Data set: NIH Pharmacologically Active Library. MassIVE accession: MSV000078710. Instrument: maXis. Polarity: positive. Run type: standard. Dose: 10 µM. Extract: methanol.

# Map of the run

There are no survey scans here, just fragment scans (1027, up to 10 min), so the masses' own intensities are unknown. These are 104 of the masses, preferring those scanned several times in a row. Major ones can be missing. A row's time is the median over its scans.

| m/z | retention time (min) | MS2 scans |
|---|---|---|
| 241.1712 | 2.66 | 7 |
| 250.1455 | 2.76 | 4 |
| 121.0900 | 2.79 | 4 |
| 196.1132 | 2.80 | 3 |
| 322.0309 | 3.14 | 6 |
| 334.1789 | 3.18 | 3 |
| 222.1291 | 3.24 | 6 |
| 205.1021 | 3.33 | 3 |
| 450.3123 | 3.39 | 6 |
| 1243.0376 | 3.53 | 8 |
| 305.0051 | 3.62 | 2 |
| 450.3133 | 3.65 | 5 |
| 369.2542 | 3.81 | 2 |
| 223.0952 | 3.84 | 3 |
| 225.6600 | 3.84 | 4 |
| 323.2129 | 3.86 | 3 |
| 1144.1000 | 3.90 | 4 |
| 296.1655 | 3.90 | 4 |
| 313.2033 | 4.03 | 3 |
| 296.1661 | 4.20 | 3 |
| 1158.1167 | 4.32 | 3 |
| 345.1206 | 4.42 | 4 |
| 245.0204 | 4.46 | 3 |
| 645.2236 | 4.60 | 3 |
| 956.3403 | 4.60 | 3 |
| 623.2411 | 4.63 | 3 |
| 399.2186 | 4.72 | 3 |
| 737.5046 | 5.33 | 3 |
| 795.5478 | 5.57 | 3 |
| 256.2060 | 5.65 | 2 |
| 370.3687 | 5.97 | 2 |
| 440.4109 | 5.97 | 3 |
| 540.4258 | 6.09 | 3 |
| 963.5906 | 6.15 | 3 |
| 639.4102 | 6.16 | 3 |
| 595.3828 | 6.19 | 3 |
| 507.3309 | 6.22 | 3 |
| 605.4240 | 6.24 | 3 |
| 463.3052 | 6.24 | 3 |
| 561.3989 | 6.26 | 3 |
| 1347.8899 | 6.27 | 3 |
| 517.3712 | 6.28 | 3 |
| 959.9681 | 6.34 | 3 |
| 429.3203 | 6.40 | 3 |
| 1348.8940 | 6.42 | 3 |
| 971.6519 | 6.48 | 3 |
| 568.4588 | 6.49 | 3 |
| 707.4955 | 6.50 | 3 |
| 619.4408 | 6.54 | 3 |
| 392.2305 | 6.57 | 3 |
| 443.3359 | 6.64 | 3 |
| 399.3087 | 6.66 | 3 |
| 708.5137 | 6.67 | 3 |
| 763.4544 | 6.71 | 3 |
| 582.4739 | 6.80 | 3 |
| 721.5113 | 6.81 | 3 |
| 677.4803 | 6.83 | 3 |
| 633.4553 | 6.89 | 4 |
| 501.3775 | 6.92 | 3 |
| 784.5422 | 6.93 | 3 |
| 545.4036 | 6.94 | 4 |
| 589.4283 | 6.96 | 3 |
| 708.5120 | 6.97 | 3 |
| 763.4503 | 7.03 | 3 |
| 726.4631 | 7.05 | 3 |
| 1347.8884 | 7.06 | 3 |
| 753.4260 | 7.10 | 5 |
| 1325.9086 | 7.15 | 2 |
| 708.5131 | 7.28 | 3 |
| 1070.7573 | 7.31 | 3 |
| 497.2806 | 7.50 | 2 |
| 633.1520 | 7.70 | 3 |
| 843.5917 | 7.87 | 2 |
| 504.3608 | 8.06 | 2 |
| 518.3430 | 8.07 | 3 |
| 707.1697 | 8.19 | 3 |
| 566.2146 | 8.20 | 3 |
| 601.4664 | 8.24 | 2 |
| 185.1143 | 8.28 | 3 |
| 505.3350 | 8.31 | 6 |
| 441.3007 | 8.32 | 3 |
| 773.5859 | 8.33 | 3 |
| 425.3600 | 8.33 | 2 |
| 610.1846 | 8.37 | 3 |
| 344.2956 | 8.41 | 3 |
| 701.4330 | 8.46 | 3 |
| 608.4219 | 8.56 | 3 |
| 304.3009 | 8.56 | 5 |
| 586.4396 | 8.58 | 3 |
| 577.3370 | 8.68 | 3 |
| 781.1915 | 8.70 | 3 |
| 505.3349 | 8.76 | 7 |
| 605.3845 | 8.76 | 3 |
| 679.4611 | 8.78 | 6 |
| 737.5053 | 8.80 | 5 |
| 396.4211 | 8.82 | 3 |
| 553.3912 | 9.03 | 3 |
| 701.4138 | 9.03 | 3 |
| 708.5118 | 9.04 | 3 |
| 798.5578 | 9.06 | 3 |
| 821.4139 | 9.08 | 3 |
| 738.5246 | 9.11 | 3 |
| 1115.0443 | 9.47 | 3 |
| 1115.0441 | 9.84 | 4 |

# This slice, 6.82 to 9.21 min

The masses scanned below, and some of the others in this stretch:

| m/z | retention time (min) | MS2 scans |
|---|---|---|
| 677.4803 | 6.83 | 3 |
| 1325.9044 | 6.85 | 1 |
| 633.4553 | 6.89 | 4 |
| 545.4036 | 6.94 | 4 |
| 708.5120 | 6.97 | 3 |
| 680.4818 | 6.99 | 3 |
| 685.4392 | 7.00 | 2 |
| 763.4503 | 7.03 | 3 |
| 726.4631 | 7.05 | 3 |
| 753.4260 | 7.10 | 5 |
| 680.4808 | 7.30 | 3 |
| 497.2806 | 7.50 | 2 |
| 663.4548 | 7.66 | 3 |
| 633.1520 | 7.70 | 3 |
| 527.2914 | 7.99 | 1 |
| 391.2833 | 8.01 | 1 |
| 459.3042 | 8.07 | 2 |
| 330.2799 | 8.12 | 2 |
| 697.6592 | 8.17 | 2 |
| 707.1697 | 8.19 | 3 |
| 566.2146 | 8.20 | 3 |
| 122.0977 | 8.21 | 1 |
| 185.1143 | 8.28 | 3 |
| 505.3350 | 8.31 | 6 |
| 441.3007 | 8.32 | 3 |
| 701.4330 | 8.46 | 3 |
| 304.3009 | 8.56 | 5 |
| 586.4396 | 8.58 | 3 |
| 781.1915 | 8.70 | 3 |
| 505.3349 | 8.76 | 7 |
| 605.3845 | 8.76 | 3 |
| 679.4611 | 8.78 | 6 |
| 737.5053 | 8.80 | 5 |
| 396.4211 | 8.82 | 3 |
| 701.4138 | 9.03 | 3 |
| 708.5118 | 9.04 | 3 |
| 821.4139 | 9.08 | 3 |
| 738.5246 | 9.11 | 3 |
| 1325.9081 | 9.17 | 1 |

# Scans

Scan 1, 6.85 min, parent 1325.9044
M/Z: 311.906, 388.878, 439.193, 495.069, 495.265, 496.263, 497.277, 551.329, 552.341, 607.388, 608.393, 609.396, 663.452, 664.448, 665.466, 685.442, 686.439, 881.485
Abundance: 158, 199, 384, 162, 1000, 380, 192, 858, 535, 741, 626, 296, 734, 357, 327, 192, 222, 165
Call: Composition C84H127O8P2+; not identified further. Another ion of the same compound would help confirm this. Some main peaks are unassigned, so the spectrum may be mixed.

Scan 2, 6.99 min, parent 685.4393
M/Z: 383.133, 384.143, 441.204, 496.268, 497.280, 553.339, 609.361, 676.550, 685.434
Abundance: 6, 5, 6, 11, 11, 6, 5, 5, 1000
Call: Composition C42H63NaO4P+; not identified further. Another ion of the same compound would help confirm this.
Fragment ions: m/z 383.133 C20H25NaO4P+ | m/z 685.434 C42H63NaO4P+ (precursor)

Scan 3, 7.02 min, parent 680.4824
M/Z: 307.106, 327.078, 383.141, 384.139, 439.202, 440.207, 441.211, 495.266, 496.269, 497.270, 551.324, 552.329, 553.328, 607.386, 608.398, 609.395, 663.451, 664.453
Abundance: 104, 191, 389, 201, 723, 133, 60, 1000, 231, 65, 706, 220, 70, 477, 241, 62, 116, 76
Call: Composition C42H67NO4P+; not identified further. Class: Organic phosphoric acids and derivatives.
Fragment ions: m/z 307.106 C16H20O4P+ | m/z 383.141 C22H24O4P+ | m/z 384.139 C21H23NO4P+ | m/z 439.202 C26H32O4P+ | m/z 495.266 C30H40O4P+ (C12H27N lost) | m/z 551.324 C34H48O4P+ (C8H19N lost) | m/z 607.386 C38H56O4P+ (C4H11N lost) | m/z 663.451 C42H64O4P+ (NH3 lost) | m/z 664.453 C41H63NO4P+ (CH4 lost)

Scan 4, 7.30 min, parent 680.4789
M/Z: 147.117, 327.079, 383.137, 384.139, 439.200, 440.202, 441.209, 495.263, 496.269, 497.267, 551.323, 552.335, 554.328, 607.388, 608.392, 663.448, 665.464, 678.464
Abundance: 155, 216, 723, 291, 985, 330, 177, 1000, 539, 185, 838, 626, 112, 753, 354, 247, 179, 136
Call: Composition C42H67NO4P+; not identified further. Class: Organic phosphoric acids and derivatives.
Fragment ions: m/z 147.117 C11H15+ | m/z 383.137 C22H24O4P+ | m/z 439.200 C26H32O4P+ | m/z 495.263 C30H40O4P+ (C12H27N lost) | m/z 551.323 C34H48O4P+ (C8H19N lost) | m/z 607.388 C38H56O4P+ (C4H11N lost) | m/z 663.448 C42H64O4P+ (NH3 lost)

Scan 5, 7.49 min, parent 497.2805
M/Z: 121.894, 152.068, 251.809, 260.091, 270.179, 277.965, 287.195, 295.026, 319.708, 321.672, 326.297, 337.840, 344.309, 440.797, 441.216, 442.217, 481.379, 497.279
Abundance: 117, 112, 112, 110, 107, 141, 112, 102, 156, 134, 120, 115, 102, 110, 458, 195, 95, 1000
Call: Composition C28H43NaO4P+; not identified further. Another ion of the same compound would help confirm this.

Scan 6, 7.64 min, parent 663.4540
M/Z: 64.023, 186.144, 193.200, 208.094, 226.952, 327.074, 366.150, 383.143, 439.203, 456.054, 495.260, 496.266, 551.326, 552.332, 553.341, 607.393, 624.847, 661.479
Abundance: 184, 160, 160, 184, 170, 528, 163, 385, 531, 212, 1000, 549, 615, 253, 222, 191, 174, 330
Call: Composition C42H64O4P+; not identified further.
Fragment ions: m/z 327.074 C18H16O4P+ | m/z 383.143 C22H24O4P+ | m/z 439.203 C26H32O4P+ | m/z 495.260 C30H40O4P+ (C12H24 lost) | m/z 551.326 C34H48O4P+ (C8H16 lost) | m/z 553.341 C34H50O4P+ (C8H14 lost) | m/z 607.393 C38H56O4P+ (C4H8 lost)
Candidates for C42H63O4P [M+H]+, with the chance of each: Tris(2,4-di-tert-butylphenyl)phosphate, CC(C)(C)c1ccc(OP(=O)(Oc2ccc(C(C)(C)C)cc2C(C)(C)C)Oc2ccc(C(C)(C)C)cc2C(C)(C)C)c(C(C)(C)C)c1, p=22% | tris(2,5-ditert-butylphenyl) phosphate, CC(C)(C)c1ccc(C(C)(C)C)c(OP(=O)(Oc2cc(C(C)(C)C)ccc2C(C)(C)C)Oc2cc(C(C)(C)C)ccc2C(C)(C)C)c1, p=4% | tris(2,6-ditert-butylphenyl) phosphate, CC(C)(C)c1cccc(C(C)(C)C)c1OP(=O)(Oc1c(C(C)(C)C)cccc1C(C)(C)C)Oc1c(C(C)(C)C)cccc1C(C)(C)C, p=3% | other, p=71%

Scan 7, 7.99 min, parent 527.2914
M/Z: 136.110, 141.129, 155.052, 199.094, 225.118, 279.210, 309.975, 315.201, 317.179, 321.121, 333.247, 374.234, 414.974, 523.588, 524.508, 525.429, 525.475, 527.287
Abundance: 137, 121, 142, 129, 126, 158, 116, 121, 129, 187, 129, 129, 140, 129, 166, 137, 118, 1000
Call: Best ion formula, uncertain: C29H45NaO5P+. Another ion of the same compound would help confirm this. Some main peaks are unassigned, so the spectrum may be mixed.

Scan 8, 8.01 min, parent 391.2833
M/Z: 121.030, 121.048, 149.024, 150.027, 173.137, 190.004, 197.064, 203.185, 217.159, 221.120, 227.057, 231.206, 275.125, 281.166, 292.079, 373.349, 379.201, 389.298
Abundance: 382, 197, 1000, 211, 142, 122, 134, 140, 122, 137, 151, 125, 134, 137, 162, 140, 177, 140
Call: Best ion formula, uncertain: C24H39O4+. Some main peaks are unassigned, so the spectrum may be mixed.

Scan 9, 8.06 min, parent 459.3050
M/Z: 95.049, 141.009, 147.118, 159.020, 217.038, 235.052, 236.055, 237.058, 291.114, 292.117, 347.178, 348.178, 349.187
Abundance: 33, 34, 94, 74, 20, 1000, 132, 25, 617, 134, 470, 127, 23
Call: Ion C28H44O3P+, likely [M+H]+ of C28H43O3P; structure open. Class: Benzene and substituted derivatives.
Fragment ions: m/z 147.118 C11H15+ | m/z 159.020 C6H8O3P+ | m/z 291.114 C16H20O3P+ (C12H24 lost) | m/z 347.178 C20H28O3P+ (C8H16 lost)
Candidates for C28H43O3P [M+H]+, with the chance of each: bis(2,4-ditert-butylphenyl) hydrogen phosphite, CC(C)(C)c1ccc(OP(O)Oc2ccc(C(C)(C)C)cc2C(C)(C)C)c(C(C)(C)C)c1, p=49% | bis(3,5-ditert-butylphenyl) hydrogen phosphite, CC(C)(C)c1cc(OP(O)Oc2cc(C(C)(C)C)cc(C(C)(C)C)c2)cc(C(C)(C)C)c1, p=3% | bis(3,4-ditert-butylphenyl) hydrogen phosphite, CC(C)(C)c1ccc(OP(O)Oc2ccc(C(C)(C)C)c(C(C)(C)C)c2)cc1C(C)(C)C, p=3% | other, p=45%

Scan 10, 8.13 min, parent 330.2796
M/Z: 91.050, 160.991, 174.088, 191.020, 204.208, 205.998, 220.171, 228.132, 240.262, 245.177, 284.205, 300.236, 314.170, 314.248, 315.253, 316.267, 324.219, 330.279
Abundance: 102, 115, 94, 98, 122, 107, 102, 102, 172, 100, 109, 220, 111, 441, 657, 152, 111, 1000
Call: Best ion formula, uncertain: C22H36NO+.

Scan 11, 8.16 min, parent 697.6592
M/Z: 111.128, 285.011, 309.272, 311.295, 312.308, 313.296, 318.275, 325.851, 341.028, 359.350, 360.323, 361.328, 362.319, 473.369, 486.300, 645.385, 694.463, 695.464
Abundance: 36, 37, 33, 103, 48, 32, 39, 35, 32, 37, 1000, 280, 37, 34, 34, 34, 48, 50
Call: Composition C44H86N2NaO2+; not identified further. Another ion of the same compound would help confirm this.
Fragment ions: m/z 311.295 C20H39O2+

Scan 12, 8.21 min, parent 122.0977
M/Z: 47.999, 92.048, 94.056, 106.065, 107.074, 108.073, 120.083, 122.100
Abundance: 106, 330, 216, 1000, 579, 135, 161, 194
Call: Ion C8H12N+, likely [M+H]+ of C8H11N; structure open. Class: Pyridines and derivatives.
Fragment ions: m/z 92.048 C6H6N+ (C2H6 lost) | m/z 106.065 C7H8N+ (CH4 lost)
Candidates for C8H11N [M+H]+, with the chance of each: 2,4,6-Trimethylpyridine, Cc1cc(C)nc(C)c1, p=38% | 2,3,6-trimethylpyridine, Cc1ccc(C)c(C)n1, p=4% | other, p=58%

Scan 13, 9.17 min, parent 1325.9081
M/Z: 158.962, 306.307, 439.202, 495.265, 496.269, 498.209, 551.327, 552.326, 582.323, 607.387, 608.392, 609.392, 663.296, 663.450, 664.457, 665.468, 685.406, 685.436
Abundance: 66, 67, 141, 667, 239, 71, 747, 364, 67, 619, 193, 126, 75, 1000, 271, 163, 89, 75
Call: Composition C84H127O8P2+; not identified further. Another ion of the same compound would help confirm this. Some main peaks are unassigned, so the spectrum may be mixed.

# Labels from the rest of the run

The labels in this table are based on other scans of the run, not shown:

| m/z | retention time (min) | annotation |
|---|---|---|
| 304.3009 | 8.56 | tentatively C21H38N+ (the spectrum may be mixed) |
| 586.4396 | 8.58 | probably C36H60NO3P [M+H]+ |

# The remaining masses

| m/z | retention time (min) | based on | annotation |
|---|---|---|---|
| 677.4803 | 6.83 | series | probably an ethoxylated polymer, one of a series with steps of C2H4O |
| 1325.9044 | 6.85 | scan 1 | probably C84H127O8P2+ (the spectrum may be mixed) |
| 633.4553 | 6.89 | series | probably an ethoxylated polymer, one of a series with steps of C2H4O |
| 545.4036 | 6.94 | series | probably an ethoxylated polymer, one of a series with steps of C2H4O |
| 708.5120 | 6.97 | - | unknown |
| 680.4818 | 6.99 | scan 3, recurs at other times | C42H67NO4P+ (perhaps background, or a peak's tail) |
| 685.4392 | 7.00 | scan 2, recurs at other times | probably C42H63NaO4P+ (perhaps background, or a peak's tail) |
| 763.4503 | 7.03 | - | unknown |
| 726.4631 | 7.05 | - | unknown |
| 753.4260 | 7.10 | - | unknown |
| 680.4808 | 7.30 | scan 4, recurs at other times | C42H67NO4P+ (perhaps background, or a peak's tail) |
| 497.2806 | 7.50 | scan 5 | probably C28H43NaO4P+ |
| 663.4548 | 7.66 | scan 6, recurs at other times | C42H64O4P+ (perhaps background, or a peak's tail) |
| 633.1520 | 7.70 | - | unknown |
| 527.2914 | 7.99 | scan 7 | tentatively C29H45NaO5P+ (the spectrum may be mixed) |
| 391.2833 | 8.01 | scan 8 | tentatively C24H39O4+ (the spectrum may be mixed) |
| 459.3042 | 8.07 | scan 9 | probably C28H43O3P [M+H]+ |
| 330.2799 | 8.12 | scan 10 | tentatively C22H36NO+ |
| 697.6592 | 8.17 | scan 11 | probably C44H86N2NaO2+ |
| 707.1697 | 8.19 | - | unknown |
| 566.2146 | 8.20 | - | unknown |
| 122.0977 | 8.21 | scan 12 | probably C8H11N [M+H]+ |
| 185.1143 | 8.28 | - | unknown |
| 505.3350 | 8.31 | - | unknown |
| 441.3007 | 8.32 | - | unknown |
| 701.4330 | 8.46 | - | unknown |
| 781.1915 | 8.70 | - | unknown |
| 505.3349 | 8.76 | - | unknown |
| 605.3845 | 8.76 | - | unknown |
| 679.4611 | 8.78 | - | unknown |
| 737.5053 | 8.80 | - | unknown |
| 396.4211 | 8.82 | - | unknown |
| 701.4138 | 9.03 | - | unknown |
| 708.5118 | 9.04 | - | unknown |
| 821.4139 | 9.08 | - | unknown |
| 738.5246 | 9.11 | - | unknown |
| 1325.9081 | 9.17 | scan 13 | probably C84H127O8P2+ (the spectrum may be mixed) |